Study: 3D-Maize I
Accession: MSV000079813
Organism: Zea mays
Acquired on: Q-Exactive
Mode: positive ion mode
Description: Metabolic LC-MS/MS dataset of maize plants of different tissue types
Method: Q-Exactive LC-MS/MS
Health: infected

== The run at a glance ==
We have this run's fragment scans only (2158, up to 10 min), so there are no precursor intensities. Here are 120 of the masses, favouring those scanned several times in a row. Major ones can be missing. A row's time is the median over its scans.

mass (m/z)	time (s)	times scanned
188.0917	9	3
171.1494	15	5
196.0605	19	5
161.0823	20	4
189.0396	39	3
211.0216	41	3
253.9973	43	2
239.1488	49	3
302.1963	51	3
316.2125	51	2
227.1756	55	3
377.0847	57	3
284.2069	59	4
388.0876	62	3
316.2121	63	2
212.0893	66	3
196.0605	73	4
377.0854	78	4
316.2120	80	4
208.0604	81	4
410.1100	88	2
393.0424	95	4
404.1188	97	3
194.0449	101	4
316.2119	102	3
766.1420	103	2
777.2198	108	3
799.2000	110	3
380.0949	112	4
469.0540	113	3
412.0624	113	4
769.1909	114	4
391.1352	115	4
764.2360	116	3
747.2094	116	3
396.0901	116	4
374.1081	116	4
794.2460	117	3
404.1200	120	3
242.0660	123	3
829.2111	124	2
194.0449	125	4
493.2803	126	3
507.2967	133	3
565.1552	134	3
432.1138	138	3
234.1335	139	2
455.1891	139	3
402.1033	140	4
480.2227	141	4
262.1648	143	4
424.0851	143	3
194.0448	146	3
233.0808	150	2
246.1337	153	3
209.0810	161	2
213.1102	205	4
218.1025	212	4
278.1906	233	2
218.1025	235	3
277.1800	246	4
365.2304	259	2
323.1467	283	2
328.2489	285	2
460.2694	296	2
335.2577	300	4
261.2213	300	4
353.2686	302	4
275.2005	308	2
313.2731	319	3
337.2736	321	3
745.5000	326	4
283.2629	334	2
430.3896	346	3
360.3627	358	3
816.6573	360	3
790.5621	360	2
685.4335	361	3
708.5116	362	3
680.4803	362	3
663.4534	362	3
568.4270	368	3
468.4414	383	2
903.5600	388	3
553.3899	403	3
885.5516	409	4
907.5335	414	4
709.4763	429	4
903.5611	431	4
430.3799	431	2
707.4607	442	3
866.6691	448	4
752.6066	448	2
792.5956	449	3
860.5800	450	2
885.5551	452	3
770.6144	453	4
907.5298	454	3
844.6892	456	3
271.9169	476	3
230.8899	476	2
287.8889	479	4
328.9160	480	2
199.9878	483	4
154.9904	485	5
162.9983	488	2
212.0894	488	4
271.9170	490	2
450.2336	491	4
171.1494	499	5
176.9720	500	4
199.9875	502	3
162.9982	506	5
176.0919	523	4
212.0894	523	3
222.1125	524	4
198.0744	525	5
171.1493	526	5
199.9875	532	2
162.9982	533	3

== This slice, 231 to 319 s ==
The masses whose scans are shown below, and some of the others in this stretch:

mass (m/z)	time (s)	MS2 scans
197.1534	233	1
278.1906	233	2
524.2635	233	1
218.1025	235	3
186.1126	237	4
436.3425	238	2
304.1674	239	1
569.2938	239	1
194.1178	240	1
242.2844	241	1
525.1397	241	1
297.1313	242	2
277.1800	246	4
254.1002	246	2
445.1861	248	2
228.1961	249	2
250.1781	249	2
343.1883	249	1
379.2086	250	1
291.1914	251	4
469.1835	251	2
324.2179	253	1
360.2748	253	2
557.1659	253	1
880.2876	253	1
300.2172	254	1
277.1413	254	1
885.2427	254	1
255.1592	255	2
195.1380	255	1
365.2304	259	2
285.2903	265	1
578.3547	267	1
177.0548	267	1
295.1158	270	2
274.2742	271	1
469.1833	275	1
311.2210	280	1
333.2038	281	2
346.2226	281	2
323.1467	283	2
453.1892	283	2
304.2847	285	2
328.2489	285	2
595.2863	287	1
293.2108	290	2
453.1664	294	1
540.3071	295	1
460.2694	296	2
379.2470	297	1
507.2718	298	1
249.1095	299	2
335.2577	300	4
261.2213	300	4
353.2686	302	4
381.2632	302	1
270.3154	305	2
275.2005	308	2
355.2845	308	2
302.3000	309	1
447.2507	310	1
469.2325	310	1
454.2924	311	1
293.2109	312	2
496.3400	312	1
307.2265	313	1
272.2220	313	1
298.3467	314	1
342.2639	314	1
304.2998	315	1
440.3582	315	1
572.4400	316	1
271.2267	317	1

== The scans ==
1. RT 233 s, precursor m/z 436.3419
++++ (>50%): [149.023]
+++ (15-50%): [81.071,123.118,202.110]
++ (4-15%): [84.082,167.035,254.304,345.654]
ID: The ion is C26H46NO4+. This scan alone may not settle the call. Confidence 0.92.
Chance of each structure for C26H42O4 [M+NH4]+: Dinonyl phthalate, CCCCCCCCCOC(=O)c1ccccc1C(=O)OCCCCCCCCC, p=0.11 | 2-octadecoxycarbonylbenzoic acid, CCCCCCCCCCCCCCCCCCOC(=O)c1ccccc1C(=O)O, p=0.04 | 2-(16-methylheptadecan-7-yloxycarbonyl)benzoic acid, CCCCCCC(CCCCCCCCC(C)C)OC(=O)c1ccccc1C(=O)O, p=0.04 | Di(2,6-dimethyl-4-heptyl) phthalate, CC(C)CC(CC(C)C)OC(=O)c1ccccc1C(=O)OC(CC(C)C)CC(C)C, p=0.04 | 2-(16-methylheptadecan-8-yloxycarbonyl)benzoic acid, CCCCCCCC(CCCCCCCC(C)C)OC(=O)c1ccccc1C(=O)O, p=0.04 | something else, p=0.73

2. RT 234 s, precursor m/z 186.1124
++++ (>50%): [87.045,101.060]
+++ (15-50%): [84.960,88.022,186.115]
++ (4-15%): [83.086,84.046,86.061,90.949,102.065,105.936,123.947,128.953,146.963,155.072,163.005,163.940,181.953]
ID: Fragments: 101.060 C5H9O2+, 87.045 C4H7O2+, 86.061 C4H8NO+, 83.086 C6H11+. Tentative composition C9H16NO3+. Confidence 0.78.

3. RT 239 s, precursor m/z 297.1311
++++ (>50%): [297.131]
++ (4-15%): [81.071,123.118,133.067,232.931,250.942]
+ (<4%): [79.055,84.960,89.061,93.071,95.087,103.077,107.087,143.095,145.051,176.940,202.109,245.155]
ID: Tentative composition C13H22NaO6+. Another ion of the same compound would help confirm this.

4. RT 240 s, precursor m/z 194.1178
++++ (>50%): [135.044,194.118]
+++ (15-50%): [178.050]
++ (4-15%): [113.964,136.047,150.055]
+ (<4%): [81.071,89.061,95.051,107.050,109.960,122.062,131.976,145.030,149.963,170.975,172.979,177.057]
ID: Neutral losses: C3H9N to 135.044. Fragments: 150.055 C8H8NO2+, 135.044 C8H7O2+. C11H16NO2+; most likely C11H15NO2 as [M+H]+. No structure assigned. Confidence 0.73.

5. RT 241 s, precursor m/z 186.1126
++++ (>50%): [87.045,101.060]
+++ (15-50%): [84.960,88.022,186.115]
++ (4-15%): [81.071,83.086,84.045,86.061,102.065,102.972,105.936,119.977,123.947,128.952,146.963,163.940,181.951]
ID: Assigned ions: 101.060 C5H9O2+, 87.045 C4H7O2+. Tentative composition C9H16NO3+. Confidence 0.78.

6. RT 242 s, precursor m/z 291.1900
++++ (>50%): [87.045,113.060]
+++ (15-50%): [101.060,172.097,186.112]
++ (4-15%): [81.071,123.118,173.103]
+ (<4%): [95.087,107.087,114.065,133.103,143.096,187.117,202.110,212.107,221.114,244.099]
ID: By mass alone: 113.060 C6H9O2+, 101.060 C5H9O2+, 87.045 C4H7O2+. Candidate ion formulas, none certain: C13H27N2O5+ 0.14.

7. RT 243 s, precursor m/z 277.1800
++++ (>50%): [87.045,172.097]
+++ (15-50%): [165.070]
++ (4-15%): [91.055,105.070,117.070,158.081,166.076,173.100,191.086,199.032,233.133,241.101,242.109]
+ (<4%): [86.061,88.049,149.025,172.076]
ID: Tentative composition C17H25O3+. This spectrum alone may not be enough to confirm it. Much of the strong signal is not assigned to this ion.

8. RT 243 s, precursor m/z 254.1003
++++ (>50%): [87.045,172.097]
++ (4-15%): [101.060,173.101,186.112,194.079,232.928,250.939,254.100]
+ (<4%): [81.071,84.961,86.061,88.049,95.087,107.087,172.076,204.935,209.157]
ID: Assigned product ions: 186.112 C9H16NO3+, 172.097 C8H14NO3+, 87.045 C4H7O2+. [M+Na]+ of C10H17NO5; best candidate, uncertain: 2-[acetyl(2-acetyloxyethyl)amino]ethyl acetate, CC(=O)OCCN(CCOC(C)=O)C(C)=O. Confidence 0.63. Class: Carboxylic acids and derivatives.
Chance of each structure for C10H17NO5 [M+Na]+: 2-[acetyl(2-acetyloxyethyl)amino]ethyl acetate, CC(=O)OCCN(CCOC(C)=O)C(C)=O, p=0.63 | something else, p=0.37

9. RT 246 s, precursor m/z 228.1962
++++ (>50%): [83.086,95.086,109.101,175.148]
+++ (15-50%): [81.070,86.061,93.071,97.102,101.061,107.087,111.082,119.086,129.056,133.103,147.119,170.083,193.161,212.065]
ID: Fragment formulas: 175.148 C13H19+, 109.101 C8H13+, 97.102 C7H13+, 95.086 C7H11+, 83.086 C6H11+, 81.070 C6H9+. Tentatively 13-aminotridec-8-enoic acid, NCCCCC=CCCCCCCC(=O)O or a related isomer (C13H25NO2, [M+H]+). Confidence 0.65. Class: Fatty Acyls.

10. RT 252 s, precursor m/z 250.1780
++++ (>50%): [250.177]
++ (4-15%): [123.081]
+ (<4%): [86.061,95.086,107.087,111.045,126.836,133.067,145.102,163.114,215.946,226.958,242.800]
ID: Comes out with scan 9, and the two masses fit one molecule, C13H25NO2, as [M+H]+ there and [M+Na]+ here. Tentatively 13-aminotridec-8-enoic acid, NCCCCC=CCCCCCCC(=O)O or a related isomer (C13H25NO2, [M+Na]+). Another ion of the same compound would help confirm this. Confidence 0.62.

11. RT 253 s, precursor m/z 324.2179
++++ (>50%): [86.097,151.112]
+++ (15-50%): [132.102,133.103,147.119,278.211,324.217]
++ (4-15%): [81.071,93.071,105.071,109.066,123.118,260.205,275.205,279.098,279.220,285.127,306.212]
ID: Candidate ion formulas, none certain: C18H30NO4+ 0.81. If right, neutral C18H29NO4, [M+H]+. Assuming C18H30NO4+: peaks explained: 278.211 C17H28NO2+, 151.112 C10H15O+, 132.102 C6H14NO2+, 109.066 C7H9O+, 86.097 C5H12N+.

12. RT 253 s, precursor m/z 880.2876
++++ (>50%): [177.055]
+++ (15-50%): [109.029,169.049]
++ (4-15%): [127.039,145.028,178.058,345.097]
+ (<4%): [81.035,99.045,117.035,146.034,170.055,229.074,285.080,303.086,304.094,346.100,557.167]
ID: Fragment formulas: 345.097 C18H17O7+, 177.055 C10H9O3+, 169.049 C8H9O4+, 145.028 C9H5O2+, 127.039 C6H7O3+, 109.029 C6H5O2+. Tentatively COc1cc(C=CC(=O)OCC2OC(COC(C)=O)(OC3OC(COC(C)=O)C(O)C(OC(C)=O)C3OC(C)=O)C(OC(=O)C=Cc3ccc(O)c(OC)c3)C2O)ccc1O or a related isomer (C40H46O21, [M+NH4]+). Confidence 0.53. Class: Carboxylic acids and derivatives.

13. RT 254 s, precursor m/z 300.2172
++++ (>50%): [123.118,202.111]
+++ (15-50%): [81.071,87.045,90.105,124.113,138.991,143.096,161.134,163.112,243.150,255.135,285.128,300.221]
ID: Tentative composition C16H30NO4+. This scan alone may not settle the call.

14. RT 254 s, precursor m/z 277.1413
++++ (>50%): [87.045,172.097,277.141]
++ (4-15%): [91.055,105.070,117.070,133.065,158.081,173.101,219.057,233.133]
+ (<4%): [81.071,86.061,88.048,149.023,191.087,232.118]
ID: Tentative composition C14H22NaO4+. Another ion of the same compound would help confirm this.

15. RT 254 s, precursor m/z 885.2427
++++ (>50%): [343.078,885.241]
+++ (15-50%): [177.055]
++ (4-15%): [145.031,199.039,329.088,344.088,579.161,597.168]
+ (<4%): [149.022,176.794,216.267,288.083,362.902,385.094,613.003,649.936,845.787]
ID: Comes out with scan 12, and the two masses fit one molecule, C40H46O21, as [M+NH4]+ there and [M+Na]+ here. Peaks explained: 343.078 C16H16NaO7+, 199.039 C12H7O3+, 177.055 C10H9O3+. Tentatively COc1cc(C=CC(=O)OCC2OC(COC(C)=O)(OC3OC(COC(C)=O)C(O)C(OC(C)=O)C3OC(C)=O)C(OC(=O)C=Cc3ccc(O)c(OC)c3)C2O)ccc1O or a related isomer (C40H46O21, [M+Na]+). Confidence 0.53. Class: Carboxylic acids and derivatives.

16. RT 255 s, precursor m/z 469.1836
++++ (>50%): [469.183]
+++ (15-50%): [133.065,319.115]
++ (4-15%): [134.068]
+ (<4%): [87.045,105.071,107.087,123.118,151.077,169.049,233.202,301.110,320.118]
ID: Peaks explained: 319.115 C15H20NaO6+, 133.065 C9H9O+. Tentative composition C24H30NaO8+. Confidence 0.54.

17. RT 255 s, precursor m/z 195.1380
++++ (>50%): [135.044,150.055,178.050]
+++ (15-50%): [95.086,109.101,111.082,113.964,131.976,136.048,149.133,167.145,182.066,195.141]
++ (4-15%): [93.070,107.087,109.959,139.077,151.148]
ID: Neutral losses: CO2 to 151.148, CH2O2 to 149.133. Assigned product ions: 151.148 C11H19+, 149.133 C11H17+, 109.101 C8H13+, 95.086 C7H11+. C12H19O2+; most likely C12H18O2 as [M+H]+. No structure assigned. Much of the strong signal is not assigned to this ion.

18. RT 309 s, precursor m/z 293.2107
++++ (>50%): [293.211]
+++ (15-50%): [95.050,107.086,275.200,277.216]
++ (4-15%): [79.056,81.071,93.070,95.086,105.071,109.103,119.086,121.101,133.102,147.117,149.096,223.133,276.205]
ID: Assigned product ions: 275.200 C18H27O2+, 107.086 C8H11+, 95.050 C6H7O+. The ion is C18H29O3+. Confidence 1.00. Class: Fatty Acyls.

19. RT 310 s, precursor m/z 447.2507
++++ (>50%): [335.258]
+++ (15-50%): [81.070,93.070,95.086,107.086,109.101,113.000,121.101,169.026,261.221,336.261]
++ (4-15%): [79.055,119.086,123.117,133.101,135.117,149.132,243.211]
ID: Peaks explained: 335.258 C21H35O3+, 113.000 CH6O4P+. C22H40O7P+; most likely C22H39O7P as [M+H]+. No structure assigned. Confidence 0.98. Class: Glycerophospholipids.
Chance of each structure for C22H39O7P [M+H]+: CCC=CCC=CCC=CCCCCCCCC(=O)OCC(O)COP(=O)(O)OC (in silico), p=0.11 | CCC=CCC=CCC=CCCCCCCCC(=O)OC(CO)COP(=O)(O)OC (in silico), p=0.04 | something else, p=0.85

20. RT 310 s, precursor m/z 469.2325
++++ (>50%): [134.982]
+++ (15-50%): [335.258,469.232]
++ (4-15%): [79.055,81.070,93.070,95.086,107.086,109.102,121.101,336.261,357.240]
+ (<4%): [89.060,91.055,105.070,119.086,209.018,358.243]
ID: Comes out with scan 19, and the two masses fit one molecule, C22H39O7P, as [M+H]+ there and [M+Na]+ here. That would make the ion C22H39NaO7P+.

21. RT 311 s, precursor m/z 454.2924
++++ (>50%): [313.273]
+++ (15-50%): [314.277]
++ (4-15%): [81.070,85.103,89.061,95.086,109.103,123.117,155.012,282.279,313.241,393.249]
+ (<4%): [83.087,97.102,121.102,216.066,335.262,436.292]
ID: Peaks explained: 313.273 C19H37O3+, 282.279 C18H36NO+. LPE 16:0, C21H44NO7P, [M+H]+; lysophosphatidylethanolamine by its class-specific fragments.

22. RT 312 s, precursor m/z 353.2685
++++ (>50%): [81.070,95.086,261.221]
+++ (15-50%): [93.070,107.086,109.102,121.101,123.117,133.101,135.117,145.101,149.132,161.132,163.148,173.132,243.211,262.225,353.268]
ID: Peaks explained: 261.221 C18H29O+, 109.102 C8H13+, 95.086 C7H11+, 81.070 C6H9+. The ion is C21H37O4+. Confidence 1.00.

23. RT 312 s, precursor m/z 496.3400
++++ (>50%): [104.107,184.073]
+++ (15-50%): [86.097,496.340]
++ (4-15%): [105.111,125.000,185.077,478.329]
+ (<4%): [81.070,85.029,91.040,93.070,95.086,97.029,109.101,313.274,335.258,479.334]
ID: Fragments: 184.073 C5H15NO4P+, 125.000 C2H6O4P+, 104.107 C5H14NO+, 86.097 C5H12N+. Lipid: LPC 16:0 (C24H50NO7P, [M+H]+). Branching and the place of the chain on the backbone are not determined.

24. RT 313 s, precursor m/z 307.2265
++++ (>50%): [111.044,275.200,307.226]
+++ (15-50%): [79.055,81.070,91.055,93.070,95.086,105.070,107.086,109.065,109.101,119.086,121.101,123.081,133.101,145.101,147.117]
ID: Assigned ions: 275.200 C18H27O2+, 107.086 C8H11+, 95.086 C7H11+, 81.070 C6H9+. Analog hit: FA 18:2;O3 | [M+H-2H2O]+ | delta +14.0157 | +CH2. (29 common, 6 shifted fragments) Ion formula C19H31O3+. Treat the relationship as a lead only.

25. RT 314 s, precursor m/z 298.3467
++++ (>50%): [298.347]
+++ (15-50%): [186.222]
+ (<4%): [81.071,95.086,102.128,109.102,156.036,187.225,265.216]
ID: Assigned product ions: 186.222 C12H28N+, 102.128 C6H16N+. The ion is C20H44N+. Confidence 0.97. Class: Organonitrogen compounds.

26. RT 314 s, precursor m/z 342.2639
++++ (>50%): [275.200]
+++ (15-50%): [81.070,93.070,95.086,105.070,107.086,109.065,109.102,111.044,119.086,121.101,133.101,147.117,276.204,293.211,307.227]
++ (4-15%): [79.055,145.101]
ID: Assigned ions: 307.227 C19H31O3+, 275.200 C18H27O2+. C19H36NO4+; most likely C19H32O4 as [M+NH4]+. No structure assigned. Confidence 0.99.

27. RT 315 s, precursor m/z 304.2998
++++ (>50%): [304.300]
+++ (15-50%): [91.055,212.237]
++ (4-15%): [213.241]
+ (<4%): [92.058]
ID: Fragment formulas: 212.237 C14H30N+, 91.055 C7H7+. [M]+ of C21H38N: Benzododecinium, CCCCCCCCCCCC[N+](C)(C)Cc1ccccc1, or an isomer much like it. Confidence 0.96. Class: Benzene and substituted derivatives.

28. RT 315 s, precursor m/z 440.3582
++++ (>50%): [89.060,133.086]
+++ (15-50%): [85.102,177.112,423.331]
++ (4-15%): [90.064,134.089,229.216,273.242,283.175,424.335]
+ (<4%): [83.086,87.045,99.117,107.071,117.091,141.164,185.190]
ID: C22H50NO7+; most likely C22H46O7 as [M+NH4]+. No structure assigned. Confidence 1.00. Class: Organooxygen compounds.
Chance of each structure for C22H46O7 [M+NH4]+: CCCCCCCCCCOCCOCCOCCOCCOCCOCCO, p=0.45 | CC(C)CCCCCCCOCCOCCOCCOCCOCCOCCO, p=0.06 | something else, p=0.49

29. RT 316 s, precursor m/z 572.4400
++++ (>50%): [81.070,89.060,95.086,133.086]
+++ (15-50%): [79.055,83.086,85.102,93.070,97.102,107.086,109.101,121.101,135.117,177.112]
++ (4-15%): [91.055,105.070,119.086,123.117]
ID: C28H62NO10+; most likely C28H58O10 as [M+NH4]+. No structure assigned. Confidence 0.86. Class: Organooxygen compounds. This scan alone may not settle the call.
Chance of each structure for C28H58O10 [M+NH4]+: CCCCCCCCCCOCCOCCOCCOCCOCCOCCOCCOCCOCCO, p=0.45 | something else, p=0.55

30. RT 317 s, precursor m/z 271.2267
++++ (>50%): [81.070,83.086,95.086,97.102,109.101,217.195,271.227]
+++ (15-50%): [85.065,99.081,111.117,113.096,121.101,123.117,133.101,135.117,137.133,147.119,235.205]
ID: C16H31O3+; most likely C16H30O3 as [M+H]+. No structure assigned. Confidence 0.92.

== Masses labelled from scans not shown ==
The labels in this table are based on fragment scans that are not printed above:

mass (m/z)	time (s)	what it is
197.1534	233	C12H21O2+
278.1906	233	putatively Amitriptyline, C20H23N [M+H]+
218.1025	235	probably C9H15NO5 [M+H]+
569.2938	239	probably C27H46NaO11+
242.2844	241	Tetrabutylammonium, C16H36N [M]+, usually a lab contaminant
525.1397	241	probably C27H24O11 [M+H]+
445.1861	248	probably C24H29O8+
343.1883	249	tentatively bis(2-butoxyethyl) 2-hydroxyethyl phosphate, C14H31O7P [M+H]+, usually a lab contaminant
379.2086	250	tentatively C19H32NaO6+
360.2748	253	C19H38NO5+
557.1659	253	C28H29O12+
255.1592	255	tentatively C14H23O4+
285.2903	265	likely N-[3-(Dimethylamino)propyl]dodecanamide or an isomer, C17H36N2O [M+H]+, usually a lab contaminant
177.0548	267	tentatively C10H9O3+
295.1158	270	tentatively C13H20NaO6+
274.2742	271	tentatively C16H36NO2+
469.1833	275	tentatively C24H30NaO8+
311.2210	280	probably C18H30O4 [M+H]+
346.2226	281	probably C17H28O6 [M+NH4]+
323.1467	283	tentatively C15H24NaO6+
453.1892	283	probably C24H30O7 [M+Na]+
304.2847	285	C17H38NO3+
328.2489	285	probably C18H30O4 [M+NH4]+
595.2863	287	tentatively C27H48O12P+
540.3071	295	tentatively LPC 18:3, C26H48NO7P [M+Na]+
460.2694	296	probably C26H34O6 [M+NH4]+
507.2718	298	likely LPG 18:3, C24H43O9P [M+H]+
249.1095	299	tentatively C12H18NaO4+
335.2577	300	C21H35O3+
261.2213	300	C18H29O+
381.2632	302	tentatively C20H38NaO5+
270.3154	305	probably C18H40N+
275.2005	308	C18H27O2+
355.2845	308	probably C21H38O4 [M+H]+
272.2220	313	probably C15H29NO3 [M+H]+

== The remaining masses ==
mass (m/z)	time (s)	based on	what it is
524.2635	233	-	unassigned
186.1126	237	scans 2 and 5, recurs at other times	tentatively C9H16NO3+ (perhaps background, or a peak's tail)
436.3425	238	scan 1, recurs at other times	probably C26H46NO4+ (perhaps background, or a peak's tail)
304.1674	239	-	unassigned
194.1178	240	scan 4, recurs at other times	probably C11H15NO2 [M+H]+ (perhaps background, or a peak's tail)
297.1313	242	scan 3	tentatively C13H22NaO6+
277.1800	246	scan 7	tentatively C17H25O3+ (the spectrum may be mixed)
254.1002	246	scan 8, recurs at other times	tentatively 2-[acetyl(2-acetyloxyethyl)amino]ethyl acetate, C10H17NO5 [M+Na]+, usually a lab contaminant (perhaps background, or a peak's tail)
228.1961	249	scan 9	tentatively 13-aminotridec-8-enoic acid or an isomer, C13H25NO2 [M+H]+
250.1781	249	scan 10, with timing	probably [M+Na]+ of the molecule that gives 228.1961 (tentatively 13-aminotridec-8-enoic acid or an isomer)
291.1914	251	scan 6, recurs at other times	unassigned (perhaps background, or a peak's tail)
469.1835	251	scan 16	tentatively C24H30NaO8+
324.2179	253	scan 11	unassigned
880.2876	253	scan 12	tentatively COc1cc(C=CC(=O)OCC2OC(COC(C)=O)(OC3OC(COC(C)=O)C(O)C(OC(C)=O)C3OC(C)=O)C(OC(=O)C=Cc3ccc(O)c(OC)c3)C2O)ccc1O or an isomer, C40H46O21 [M+NH4]+
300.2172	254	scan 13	tentatively C16H30NO4+
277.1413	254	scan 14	tentatively C14H22NaO4+
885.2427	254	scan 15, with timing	probably [M+Na]+ of the molecule that gives 880.2876 (C40H46O21)
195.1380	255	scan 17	probably C12H18O2 [M+H]+ (the spectrum may be mixed)
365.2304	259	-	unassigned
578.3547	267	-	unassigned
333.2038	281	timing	probably [M+Na]+ of the molecule that gives 311.2210 (C18H30O4)
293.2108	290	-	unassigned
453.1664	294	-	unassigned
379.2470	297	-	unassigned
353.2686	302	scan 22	C21H37O4+
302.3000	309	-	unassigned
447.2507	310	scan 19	probably C22H39O7P [M+H]+
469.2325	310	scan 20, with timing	probably [M+Na]+ of the molecule that gives 447.2507 (C22H39O7P)
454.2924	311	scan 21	LPE 16:0, C21H44NO7P [M+H]+
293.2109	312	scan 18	C18H29O3+
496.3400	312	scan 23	LPC 16:0, C24H50NO7P [M+H]+
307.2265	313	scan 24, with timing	probably [M+H-H2O]+ of the molecule that gives 342.2639 (C19H32O4)
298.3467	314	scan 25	C20H44N+
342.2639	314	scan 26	probably C19H32O4 [M+NH4]+
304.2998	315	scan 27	Benzododecinium or an isomer, C21H38N [M]+, usually a lab contaminant
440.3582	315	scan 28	probably C22H46O7 [M+NH4]+
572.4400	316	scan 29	probably C28H58O10 [M+NH4]+
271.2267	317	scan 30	probably C16H30O3 [M+H]+

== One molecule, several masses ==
- At 249 s, 2 masses probably come from one molecule, tentatively 13-aminotridec-8-enoic acid or an isomer (C13H25NO2): 228.1961 [M+H]+ and 250.1781 [M+Na]+.
- At 253 s, 2 masses probably come from one molecule, tentatively COc1cc(C=CC(=O)OCC2OC(COC(C)=O)(OC3OC(COC(C)=O)C(O)C(OC(C)=O)C3OC(C)=O)C(OC(=O)C=Cc3ccc(O)c(OC)c3)C2O)ccc1O or an isomer (C40H46O21): 880.2876 [M+NH4]+ and 885.2427 [M+Na]+.
- At 280 s, 2 masses probably come from one molecule, C18H30O4: 311.2210 [M+H]+ and 333.2038 [M+Na]+.
- At 310 s, 2 masses probably come from one molecule, C22H39O7P: 447.2507 [M+H]+ and 469.2325 [M+Na]+.
- At 314 s, 2 masses probably come from one molecule, C19H32O4: 342.2639 [M+NH4]+ and 307.2265 [M+H-H2O]+.